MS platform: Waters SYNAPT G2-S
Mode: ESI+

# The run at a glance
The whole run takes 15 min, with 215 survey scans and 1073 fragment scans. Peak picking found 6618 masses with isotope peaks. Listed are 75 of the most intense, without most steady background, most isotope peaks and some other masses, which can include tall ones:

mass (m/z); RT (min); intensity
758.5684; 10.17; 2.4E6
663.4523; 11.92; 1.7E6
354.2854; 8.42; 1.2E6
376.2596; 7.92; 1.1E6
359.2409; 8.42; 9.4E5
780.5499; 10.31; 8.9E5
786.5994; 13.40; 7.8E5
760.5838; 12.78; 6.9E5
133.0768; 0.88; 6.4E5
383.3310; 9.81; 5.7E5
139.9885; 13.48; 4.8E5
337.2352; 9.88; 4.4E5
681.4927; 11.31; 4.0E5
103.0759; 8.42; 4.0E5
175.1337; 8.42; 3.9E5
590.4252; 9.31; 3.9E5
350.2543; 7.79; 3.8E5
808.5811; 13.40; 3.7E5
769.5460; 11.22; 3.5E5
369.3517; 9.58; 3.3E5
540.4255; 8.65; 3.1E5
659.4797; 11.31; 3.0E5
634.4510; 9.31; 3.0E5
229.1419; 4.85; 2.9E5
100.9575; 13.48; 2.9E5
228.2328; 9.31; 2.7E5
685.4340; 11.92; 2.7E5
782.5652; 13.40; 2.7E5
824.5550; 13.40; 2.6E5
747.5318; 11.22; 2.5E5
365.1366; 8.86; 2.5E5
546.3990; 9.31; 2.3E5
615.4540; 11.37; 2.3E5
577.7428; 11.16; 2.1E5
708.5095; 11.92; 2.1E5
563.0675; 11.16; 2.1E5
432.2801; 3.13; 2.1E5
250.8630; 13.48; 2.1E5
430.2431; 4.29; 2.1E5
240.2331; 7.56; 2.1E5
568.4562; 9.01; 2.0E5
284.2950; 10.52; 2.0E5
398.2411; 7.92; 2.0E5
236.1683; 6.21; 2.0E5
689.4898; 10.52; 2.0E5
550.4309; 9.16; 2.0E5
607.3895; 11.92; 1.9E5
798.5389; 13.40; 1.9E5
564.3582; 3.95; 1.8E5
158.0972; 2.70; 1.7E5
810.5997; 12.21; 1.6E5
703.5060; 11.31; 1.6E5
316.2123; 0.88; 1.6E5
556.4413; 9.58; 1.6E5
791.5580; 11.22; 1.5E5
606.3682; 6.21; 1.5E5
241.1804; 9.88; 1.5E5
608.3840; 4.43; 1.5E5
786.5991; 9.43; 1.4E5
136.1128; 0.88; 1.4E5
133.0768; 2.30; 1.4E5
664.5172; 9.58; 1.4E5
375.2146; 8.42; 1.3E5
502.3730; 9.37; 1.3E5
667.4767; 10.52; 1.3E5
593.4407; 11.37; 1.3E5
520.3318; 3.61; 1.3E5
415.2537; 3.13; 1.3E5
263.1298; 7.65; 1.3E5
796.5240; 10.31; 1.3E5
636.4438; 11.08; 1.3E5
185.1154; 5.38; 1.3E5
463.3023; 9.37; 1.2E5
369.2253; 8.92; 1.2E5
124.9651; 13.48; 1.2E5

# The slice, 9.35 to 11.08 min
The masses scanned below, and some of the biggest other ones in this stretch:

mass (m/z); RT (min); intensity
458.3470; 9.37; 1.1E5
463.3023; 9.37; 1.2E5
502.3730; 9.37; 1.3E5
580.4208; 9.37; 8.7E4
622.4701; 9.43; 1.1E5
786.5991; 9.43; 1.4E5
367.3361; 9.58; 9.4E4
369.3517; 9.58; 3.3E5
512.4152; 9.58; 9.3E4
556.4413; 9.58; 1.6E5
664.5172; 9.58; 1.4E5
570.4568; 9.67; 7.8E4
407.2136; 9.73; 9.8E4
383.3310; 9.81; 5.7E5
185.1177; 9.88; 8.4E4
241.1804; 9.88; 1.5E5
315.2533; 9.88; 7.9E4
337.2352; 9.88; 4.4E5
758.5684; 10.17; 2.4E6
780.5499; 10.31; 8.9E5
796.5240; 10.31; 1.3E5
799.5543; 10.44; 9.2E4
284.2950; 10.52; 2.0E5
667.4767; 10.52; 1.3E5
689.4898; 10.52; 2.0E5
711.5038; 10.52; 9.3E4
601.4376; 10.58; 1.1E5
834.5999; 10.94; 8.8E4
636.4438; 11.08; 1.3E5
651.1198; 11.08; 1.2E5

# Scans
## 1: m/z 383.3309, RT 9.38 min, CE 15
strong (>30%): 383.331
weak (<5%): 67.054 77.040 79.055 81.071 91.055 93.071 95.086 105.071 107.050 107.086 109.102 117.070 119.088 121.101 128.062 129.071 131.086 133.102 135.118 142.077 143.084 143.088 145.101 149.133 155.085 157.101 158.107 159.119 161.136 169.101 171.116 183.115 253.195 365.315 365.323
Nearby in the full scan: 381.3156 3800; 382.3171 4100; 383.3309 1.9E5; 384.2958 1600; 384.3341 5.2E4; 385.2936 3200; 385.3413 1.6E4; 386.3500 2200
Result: Composition C27H43O+; not identified further. (p = 1.00).
Fragment ions:
67.054 C5H7+
79.055 C6H7+
81.071 C6H9+
91.055 C7H7+
93.071 C7H9+
95.086 C7H11+
105.071 C8H9+
107.050 C7H7O+
107.086 C8H11+
109.102 C8H13+
117.070 C9H9+
121.101 C9H13+
128.062 C10H8+•
129.071 C10H9+
131.086 C10H11+
133.102 C10H13+
142.077 C11H10+•
145.101 C11H13+
149.133 C11H17+
155.085 C12H11+
157.101 C12H13+
169.101 C13H13+
171.116 C13H15+
253.195 C19H25+
365.323 C27H41+ (loss of H2O)
383.331 precursor

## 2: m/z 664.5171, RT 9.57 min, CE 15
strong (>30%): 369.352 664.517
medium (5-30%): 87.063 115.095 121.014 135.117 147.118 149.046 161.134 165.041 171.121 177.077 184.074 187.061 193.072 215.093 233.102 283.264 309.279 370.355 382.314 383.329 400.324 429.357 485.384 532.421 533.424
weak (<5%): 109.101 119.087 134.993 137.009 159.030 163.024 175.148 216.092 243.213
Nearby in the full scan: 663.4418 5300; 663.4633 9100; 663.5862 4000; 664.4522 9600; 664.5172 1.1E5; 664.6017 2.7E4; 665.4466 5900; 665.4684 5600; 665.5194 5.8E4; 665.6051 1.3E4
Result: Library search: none. No confident formula.

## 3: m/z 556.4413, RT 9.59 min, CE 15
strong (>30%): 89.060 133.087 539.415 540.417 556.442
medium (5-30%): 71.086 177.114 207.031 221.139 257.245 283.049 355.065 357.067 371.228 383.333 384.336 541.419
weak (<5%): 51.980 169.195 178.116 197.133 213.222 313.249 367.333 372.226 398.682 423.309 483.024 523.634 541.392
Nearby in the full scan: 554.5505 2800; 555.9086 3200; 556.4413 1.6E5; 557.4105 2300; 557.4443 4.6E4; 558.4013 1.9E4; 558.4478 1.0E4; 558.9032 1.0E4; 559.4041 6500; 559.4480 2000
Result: [M+NH4]+ of C28H58O9; a weak lead is Octaethylene glycol monododecyl ether, CCCCCCCCCCCCOCCOCCOCCOCCOCCOCCOCCOCCO or something close to it. (p = 0.60).
Fragment ions:
71.086 C5H11+
89.060 C4H9O2+
133.087 C6H13O3+
169.195 C12H25+
177.114 C8H17O4+
197.133 C15H17+
213.222 C14H29O+
221.139 C10H21O5+
371.228 C16H35O9+
372.226 C15H34NO9+
539.415 C28H59O9+ (loss of NH3)
556.442 precursor

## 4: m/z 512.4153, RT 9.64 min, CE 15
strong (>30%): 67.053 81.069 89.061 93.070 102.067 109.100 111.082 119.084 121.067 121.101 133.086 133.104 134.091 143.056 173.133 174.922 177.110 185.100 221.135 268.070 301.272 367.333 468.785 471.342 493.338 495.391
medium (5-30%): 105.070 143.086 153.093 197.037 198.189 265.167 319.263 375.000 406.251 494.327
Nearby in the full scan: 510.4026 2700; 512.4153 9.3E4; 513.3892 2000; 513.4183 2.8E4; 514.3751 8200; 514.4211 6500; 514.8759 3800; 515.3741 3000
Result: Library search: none. No confident formula. Neutral losses: NH3 to 495.391.

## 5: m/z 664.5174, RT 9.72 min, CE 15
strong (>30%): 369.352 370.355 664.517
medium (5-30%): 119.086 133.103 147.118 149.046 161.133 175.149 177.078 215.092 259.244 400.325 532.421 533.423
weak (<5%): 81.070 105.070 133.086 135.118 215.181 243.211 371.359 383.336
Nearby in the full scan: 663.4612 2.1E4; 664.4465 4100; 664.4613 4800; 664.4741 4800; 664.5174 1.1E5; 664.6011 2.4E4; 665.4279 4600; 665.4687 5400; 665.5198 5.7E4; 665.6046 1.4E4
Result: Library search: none. No confident formula.

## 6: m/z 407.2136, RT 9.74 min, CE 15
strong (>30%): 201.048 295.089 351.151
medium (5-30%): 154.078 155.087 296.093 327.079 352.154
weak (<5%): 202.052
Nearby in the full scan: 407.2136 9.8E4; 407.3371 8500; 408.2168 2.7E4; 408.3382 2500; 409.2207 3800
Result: Ion C26H32O2P+, likely [M+H]+ of C26H31O2P; structure open. (p = 0.91).
Possible structures for C26H31O2P [M+H]+ (probability):
(2,4-ditert-butylphenoxy)-(4-phenylphenyl)phosphinous acid, CC(C)(C)c1ccc(OP(O)c2ccc(-c3ccccc3)cc2)c(C(C)(C)C)c1 0.10
something else 0.90
Fragment ions:
295.089 C18H16O2P+
351.151 C22H24O2P+ (loss of C4H8)

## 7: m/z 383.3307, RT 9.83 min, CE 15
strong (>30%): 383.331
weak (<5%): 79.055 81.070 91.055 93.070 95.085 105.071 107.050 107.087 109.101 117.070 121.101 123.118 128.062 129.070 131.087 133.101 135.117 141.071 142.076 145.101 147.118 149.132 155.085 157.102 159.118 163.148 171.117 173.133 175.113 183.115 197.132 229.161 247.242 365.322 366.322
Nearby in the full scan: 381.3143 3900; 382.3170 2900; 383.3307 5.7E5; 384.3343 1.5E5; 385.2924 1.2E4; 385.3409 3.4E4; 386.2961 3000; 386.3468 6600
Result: Composition C27H43O+; not identified further. (p = 1.00).
Fragment ions:
79.055 C6H7+
81.070 C6H9+
91.055 C7H7+
93.070 C7H9+
95.085 C7H11+
105.071 C8H9+
107.050 C7H7O+
107.087 C8H11+
109.101 C8H13+
117.070 C9H9+
121.101 C9H13+
123.118 C9H15+
128.062 C10H8+•
129.070 C10H9+
131.087 C10H11+
133.101 C10H13+
135.117 C10H15+
141.071 C11H9+
145.101 C11H13+
149.132 C11H17+
155.085 C12H11+
157.102 C12H13+
159.118 C12H15+
163.148 C12H19+
171.117 C13H15+
173.133 C13H17+
175.113 C12H15O+
197.132 C15H17+
247.242 C18H31+
365.322 C27H41+ (loss of H2O)
383.331 precursor

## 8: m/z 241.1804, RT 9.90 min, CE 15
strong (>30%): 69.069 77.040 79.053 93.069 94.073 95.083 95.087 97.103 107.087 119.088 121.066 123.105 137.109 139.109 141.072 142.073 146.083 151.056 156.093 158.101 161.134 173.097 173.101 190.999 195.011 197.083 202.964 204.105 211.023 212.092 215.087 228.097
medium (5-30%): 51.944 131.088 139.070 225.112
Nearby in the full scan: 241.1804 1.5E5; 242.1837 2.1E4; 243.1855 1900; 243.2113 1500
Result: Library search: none. No confident formula.

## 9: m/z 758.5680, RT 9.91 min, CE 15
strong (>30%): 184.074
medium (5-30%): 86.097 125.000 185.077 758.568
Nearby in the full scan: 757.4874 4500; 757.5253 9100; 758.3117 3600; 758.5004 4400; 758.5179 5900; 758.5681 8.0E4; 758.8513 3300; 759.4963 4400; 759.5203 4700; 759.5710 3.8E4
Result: Tentatively the lipid PC 34:2 (C42H80NO8P, [M+H]+). (p = 0.54).
Fragment ions:
86.097 C5H12N+
125.000 C2H6O4P+
184.074 C5H15NO4P+
758.568 precursor

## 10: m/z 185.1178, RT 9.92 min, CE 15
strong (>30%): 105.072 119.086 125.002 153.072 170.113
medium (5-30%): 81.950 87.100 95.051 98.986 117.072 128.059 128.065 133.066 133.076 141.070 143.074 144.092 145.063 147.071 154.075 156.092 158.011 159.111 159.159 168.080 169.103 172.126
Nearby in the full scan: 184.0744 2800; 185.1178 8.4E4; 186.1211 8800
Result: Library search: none. No confident formula.

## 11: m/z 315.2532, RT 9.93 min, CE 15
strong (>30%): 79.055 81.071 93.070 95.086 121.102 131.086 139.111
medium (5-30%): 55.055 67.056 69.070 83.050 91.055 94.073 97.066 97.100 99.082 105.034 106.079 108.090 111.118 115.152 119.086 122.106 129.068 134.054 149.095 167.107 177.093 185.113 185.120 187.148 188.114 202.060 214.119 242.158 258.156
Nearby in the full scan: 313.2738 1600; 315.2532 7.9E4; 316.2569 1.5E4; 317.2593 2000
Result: Formula C18H34O4, ion [M+H]+. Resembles Dibutyl sebacate (CCCCOC(=O)CCCCCCCCC(=O)OCCCC) but not peak for peak; possibly an isomer.
Fragment ions:
55.055 C4H7+
69.070 C5H9+
79.055 C6H7+
81.071 C6H9+
83.050 C5H7O+
91.055 C7H7+
93.070 C7H9+
95.086 C7H11+
97.066 C6H9O+
121.102 C9H13+
131.086 C10H11+
139.111 C9H15O+
167.107 C10H15O2+

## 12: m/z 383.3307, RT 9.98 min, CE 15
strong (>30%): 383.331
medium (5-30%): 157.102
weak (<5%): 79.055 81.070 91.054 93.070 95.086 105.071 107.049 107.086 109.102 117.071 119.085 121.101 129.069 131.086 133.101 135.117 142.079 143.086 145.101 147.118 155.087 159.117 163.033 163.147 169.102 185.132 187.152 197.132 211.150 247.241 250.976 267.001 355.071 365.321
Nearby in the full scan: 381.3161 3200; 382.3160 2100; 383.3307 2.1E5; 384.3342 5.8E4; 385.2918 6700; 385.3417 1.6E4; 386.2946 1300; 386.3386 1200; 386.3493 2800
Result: [M+H-H2O]+ of C27H44O2; a weak lead is alfacalcidol, C=C1C(=CC=C2CCCC3(C)C2CCC3C(C)CCCC(C)C)CC(O)CC1O or something close to it. (p = 0.51).
Possible structures (probability):
alfacalcidol, C=C1C(=CC=C2CCCC3(C)C2CCC3C(C)CCCC(C)C)CC(O)CC1O as [M+H-H2O]+ 0.38
C=C1C(O)CC(=CC=C2CCCC3(C)C2CCC3C(C)CCCC(C)C)CC1O as [M+H-H2O]+ 0.08
CC(C)CCCC(C)C1CCC2C3=CC=C4CC(O)C=CC4(C)C3CCC21C as [M+H]+ 0.07
C=C1CC(O)C(O)CC1=CC=C1CCCC2(C)C1CCC2C(C)CCCC(C)C as [M+H-H2O]+ 0.06
C=C1C(=CC=C2CCCC3(C)C2CCC3C(C)CCCC(C)C)CCC(O)C1O as [M+H-H2O]+ 0.06
something else 0.35
Fragment ions:
79.055 C6H7+
81.070 C6H9+
91.054 C7H7+
93.070 C7H9+
95.086 C7H11+
105.071 C8H9+
107.049 C7H7O+
107.086 C8H11+
109.102 C8H13+
117.071 C9H9+
119.085 C9H11+
121.101 C9H13+
131.086 C10H11+
133.101 C10H13+
135.117 C10H15+
142.079 C11H10+•
143.086 C11H11+
145.101 C11H13+
147.118 C11H15+
157.102 C12H13+
159.117 C12H15+
169.102 C13H13+
185.132 C14H17+
197.132 C15H17+
211.150 C16H19+
365.321 C27H41+ (loss of H2O)
383.331 precursor

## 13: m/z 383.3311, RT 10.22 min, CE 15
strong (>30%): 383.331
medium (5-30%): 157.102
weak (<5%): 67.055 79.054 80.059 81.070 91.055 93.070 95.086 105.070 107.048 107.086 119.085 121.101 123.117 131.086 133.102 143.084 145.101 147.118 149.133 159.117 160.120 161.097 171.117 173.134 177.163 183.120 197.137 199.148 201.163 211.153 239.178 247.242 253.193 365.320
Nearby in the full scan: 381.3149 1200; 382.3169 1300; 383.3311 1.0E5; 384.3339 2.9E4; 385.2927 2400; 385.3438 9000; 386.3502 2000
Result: [M+H-H2O]+ of C27H44O2; a weak lead is alfacalcidol, C=C1C(=CC=C2CCCC3(C)C2CCC3C(C)CCCC(C)C)CC(O)CC1O or something close to it. (p = 0.51).
Possible structures (probability):
alfacalcidol, C=C1C(=CC=C2CCCC3(C)C2CCC3C(C)CCCC(C)C)CC(O)CC1O as [M+H-H2O]+ 0.36
CC(C)CCCC(C)C1CCC2C3=CC=C4CC(O)C=CC4(C)C3CCC21C as [M+H]+ 0.23
C=C1CCC(O)CC1=CC(O)=C1CCCC2(C)C1CCC2C(C)CCCC(C)C as [M+H-H2O]+ 0.08
C=C1CC(O)C(O)CC1=CC=C1CCCC2(C)C1CCC2C(C)CCCC(C)C as [M+H-H2O]+ 0.06
C=C1CCC(O)(O)CC1=CC=C1CCCC2(C)C1CCC2C(C)CCCC(C)C as [M+H-H2O]+ 0.06
something else 0.21
Fragment ions:
67.055 C5H7+
79.054 C6H7+
81.070 C6H9+
91.055 C7H7+
93.070 C7H9+
95.086 C7H11+
105.070 C8H9+
107.048 C7H7O+
107.086 C8H11+
119.085 C9H11+
121.101 C9H13+
123.117 C9H15+
131.086 C10H11+
133.102 C10H13+
145.101 C11H13+
147.118 C11H15+
149.133 C11H17+
157.102 C12H13+
159.117 C12H15+
161.097 C11H13O+
171.117 C13H15+
173.134 C13H17+
199.148 C15H19+
201.163 C15H21+
247.242 C18H31+
365.320 C27H41+ (loss of H2O)
383.331 precursor

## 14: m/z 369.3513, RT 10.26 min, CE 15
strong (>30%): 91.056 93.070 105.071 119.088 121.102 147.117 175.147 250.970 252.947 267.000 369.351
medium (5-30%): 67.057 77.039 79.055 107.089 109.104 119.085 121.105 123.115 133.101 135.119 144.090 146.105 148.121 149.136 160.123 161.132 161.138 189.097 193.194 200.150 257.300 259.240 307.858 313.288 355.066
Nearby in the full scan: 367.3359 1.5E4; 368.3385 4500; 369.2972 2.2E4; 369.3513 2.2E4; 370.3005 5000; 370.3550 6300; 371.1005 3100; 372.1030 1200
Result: Composition C27H45+; not identified further. The spectrum may be mixed.

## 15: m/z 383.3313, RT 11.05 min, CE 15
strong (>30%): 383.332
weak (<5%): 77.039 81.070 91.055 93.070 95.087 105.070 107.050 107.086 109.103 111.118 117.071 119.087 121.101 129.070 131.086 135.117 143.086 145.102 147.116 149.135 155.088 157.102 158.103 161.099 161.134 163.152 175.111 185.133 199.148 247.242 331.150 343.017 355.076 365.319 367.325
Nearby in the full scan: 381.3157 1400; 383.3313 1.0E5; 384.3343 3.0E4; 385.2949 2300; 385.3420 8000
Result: Ion formula probably C27H43O+. (p = 0.88).
Possible structures (probability):
7-dehydrodesmosterol, CC(C)=CCCC(C)C1CCC2C3=CC=C4CC(O)CCC4(C)C3CCC21C as [M+H]+ 0.10
CC(C)CCCC(C)C1CCC2C3C(C=O)=C4C=CCCC4(C)C3CCC12C as [M+H]+ 0.08
CC(C)=CCCC(C)=C1CCC2C3CC=C4CC(O)CCC4(C)C3CCC12C as [M+H]+ 0.08
alfacalcidol, C=C1C(=CC=C2CCCC3(C)C2CCC3C(C)CCCC(C)C)CC(O)CC1O as [M+H-H2O]+ 0.06
something else 0.68
Fragment ions:
77.039 C6H5+
81.070 C6H9+
91.055 C7H7+
93.070 C7H9+
95.087 C7H11+
105.070 C8H9+
107.050 C7H7O+
107.086 C8H11+
117.071 C9H9+
119.087 C9H11+
121.101 C9H13+
129.070 C10H9+
131.086 C10H11+
135.117 C10H15+
143.086 C11H11+
145.102 C11H13+
147.116 C11H15+
157.102 C12H13+
175.111 C12H15O+
185.133 C14H17+
199.148 C15H19+
247.242 C18H31+
365.319 C27H41+ (loss of H2O)
383.332 precursor

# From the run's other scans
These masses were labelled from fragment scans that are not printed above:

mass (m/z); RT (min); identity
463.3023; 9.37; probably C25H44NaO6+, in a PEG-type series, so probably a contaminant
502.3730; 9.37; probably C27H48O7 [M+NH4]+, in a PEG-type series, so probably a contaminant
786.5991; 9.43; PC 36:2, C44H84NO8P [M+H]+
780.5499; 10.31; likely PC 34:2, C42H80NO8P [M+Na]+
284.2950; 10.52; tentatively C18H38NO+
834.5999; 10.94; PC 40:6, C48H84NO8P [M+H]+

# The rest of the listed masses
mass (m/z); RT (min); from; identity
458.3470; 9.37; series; likely a PEG-type polymer or detergent, one of a series with steps of C2H4O
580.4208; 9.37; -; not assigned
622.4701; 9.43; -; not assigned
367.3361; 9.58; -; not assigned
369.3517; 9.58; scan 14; probably C27H45+ (the spectrum may be mixed)
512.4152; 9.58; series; likely a PEG-type polymer or detergent, one of a series with steps of C2H4O
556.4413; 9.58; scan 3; tentatively Octaethylene glycol monododecyl ether or an isomer, C28H58O9 [M+NH4]+, usually a lab contaminant
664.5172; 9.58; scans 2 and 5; not assigned
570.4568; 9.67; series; likely a PEG-type polymer or detergent, one of a series with steps of C2H4O
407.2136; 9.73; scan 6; probably C26H31O2P [M+H]+
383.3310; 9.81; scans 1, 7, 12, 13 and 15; tentatively alfacalcidol or an isomer, C27H44O2 [M+H-H2O]+
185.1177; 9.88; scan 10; not assigned
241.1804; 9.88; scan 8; not assigned
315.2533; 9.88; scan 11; tentatively Dibutyl sebacate or an isomer, C18H34O4 [M+H]+, usually a lab contaminant
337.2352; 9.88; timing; probably [M+Na]+ of the molecule that gives 315.2533 (tentatively Dibutyl sebacate or an isomer), usually a lab contaminant
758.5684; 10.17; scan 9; tentatively PC 34:2, C42H80NO8P [M+H]+
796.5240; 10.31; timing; probably [M+K]+ of the molecule that gives 780.5499 (likely PC 34:2)
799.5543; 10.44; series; likely a PEG-type polymer or detergent, one of a series with steps of C2H4O
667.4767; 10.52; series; likely a PEG-type polymer or detergent, one of a series with steps of C2H4O
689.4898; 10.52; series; likely a PEG-type polymer or detergent, one of a series with steps of C2H4O
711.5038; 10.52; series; likely a PEG-type polymer or detergent, one of a series with steps of C2H4O
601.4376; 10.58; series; likely a PEG-type polymer or detergent, one of a series with steps of C2H4O
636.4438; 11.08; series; likely a PEG-type polymer or detergent, one of a series with steps of C2H4O
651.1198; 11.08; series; likely a PEG-type polymer or detergent, one of a series with steps of C2H4O

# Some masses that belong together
- At 9.88 min, 2 masses probably come from one molecule, tentatively Dibutyl sebacate or an isomer (C18H34O4), usually a lab contaminant: 315.2533 [M+H]+ and 337.2352 [M+Na]+.
- At 10.31 min, 2 masses probably come from one molecule, likely PC 34:2 (C42H80NO8P): 780.5499 [M+Na]+ and 796.5240 [M+K]+.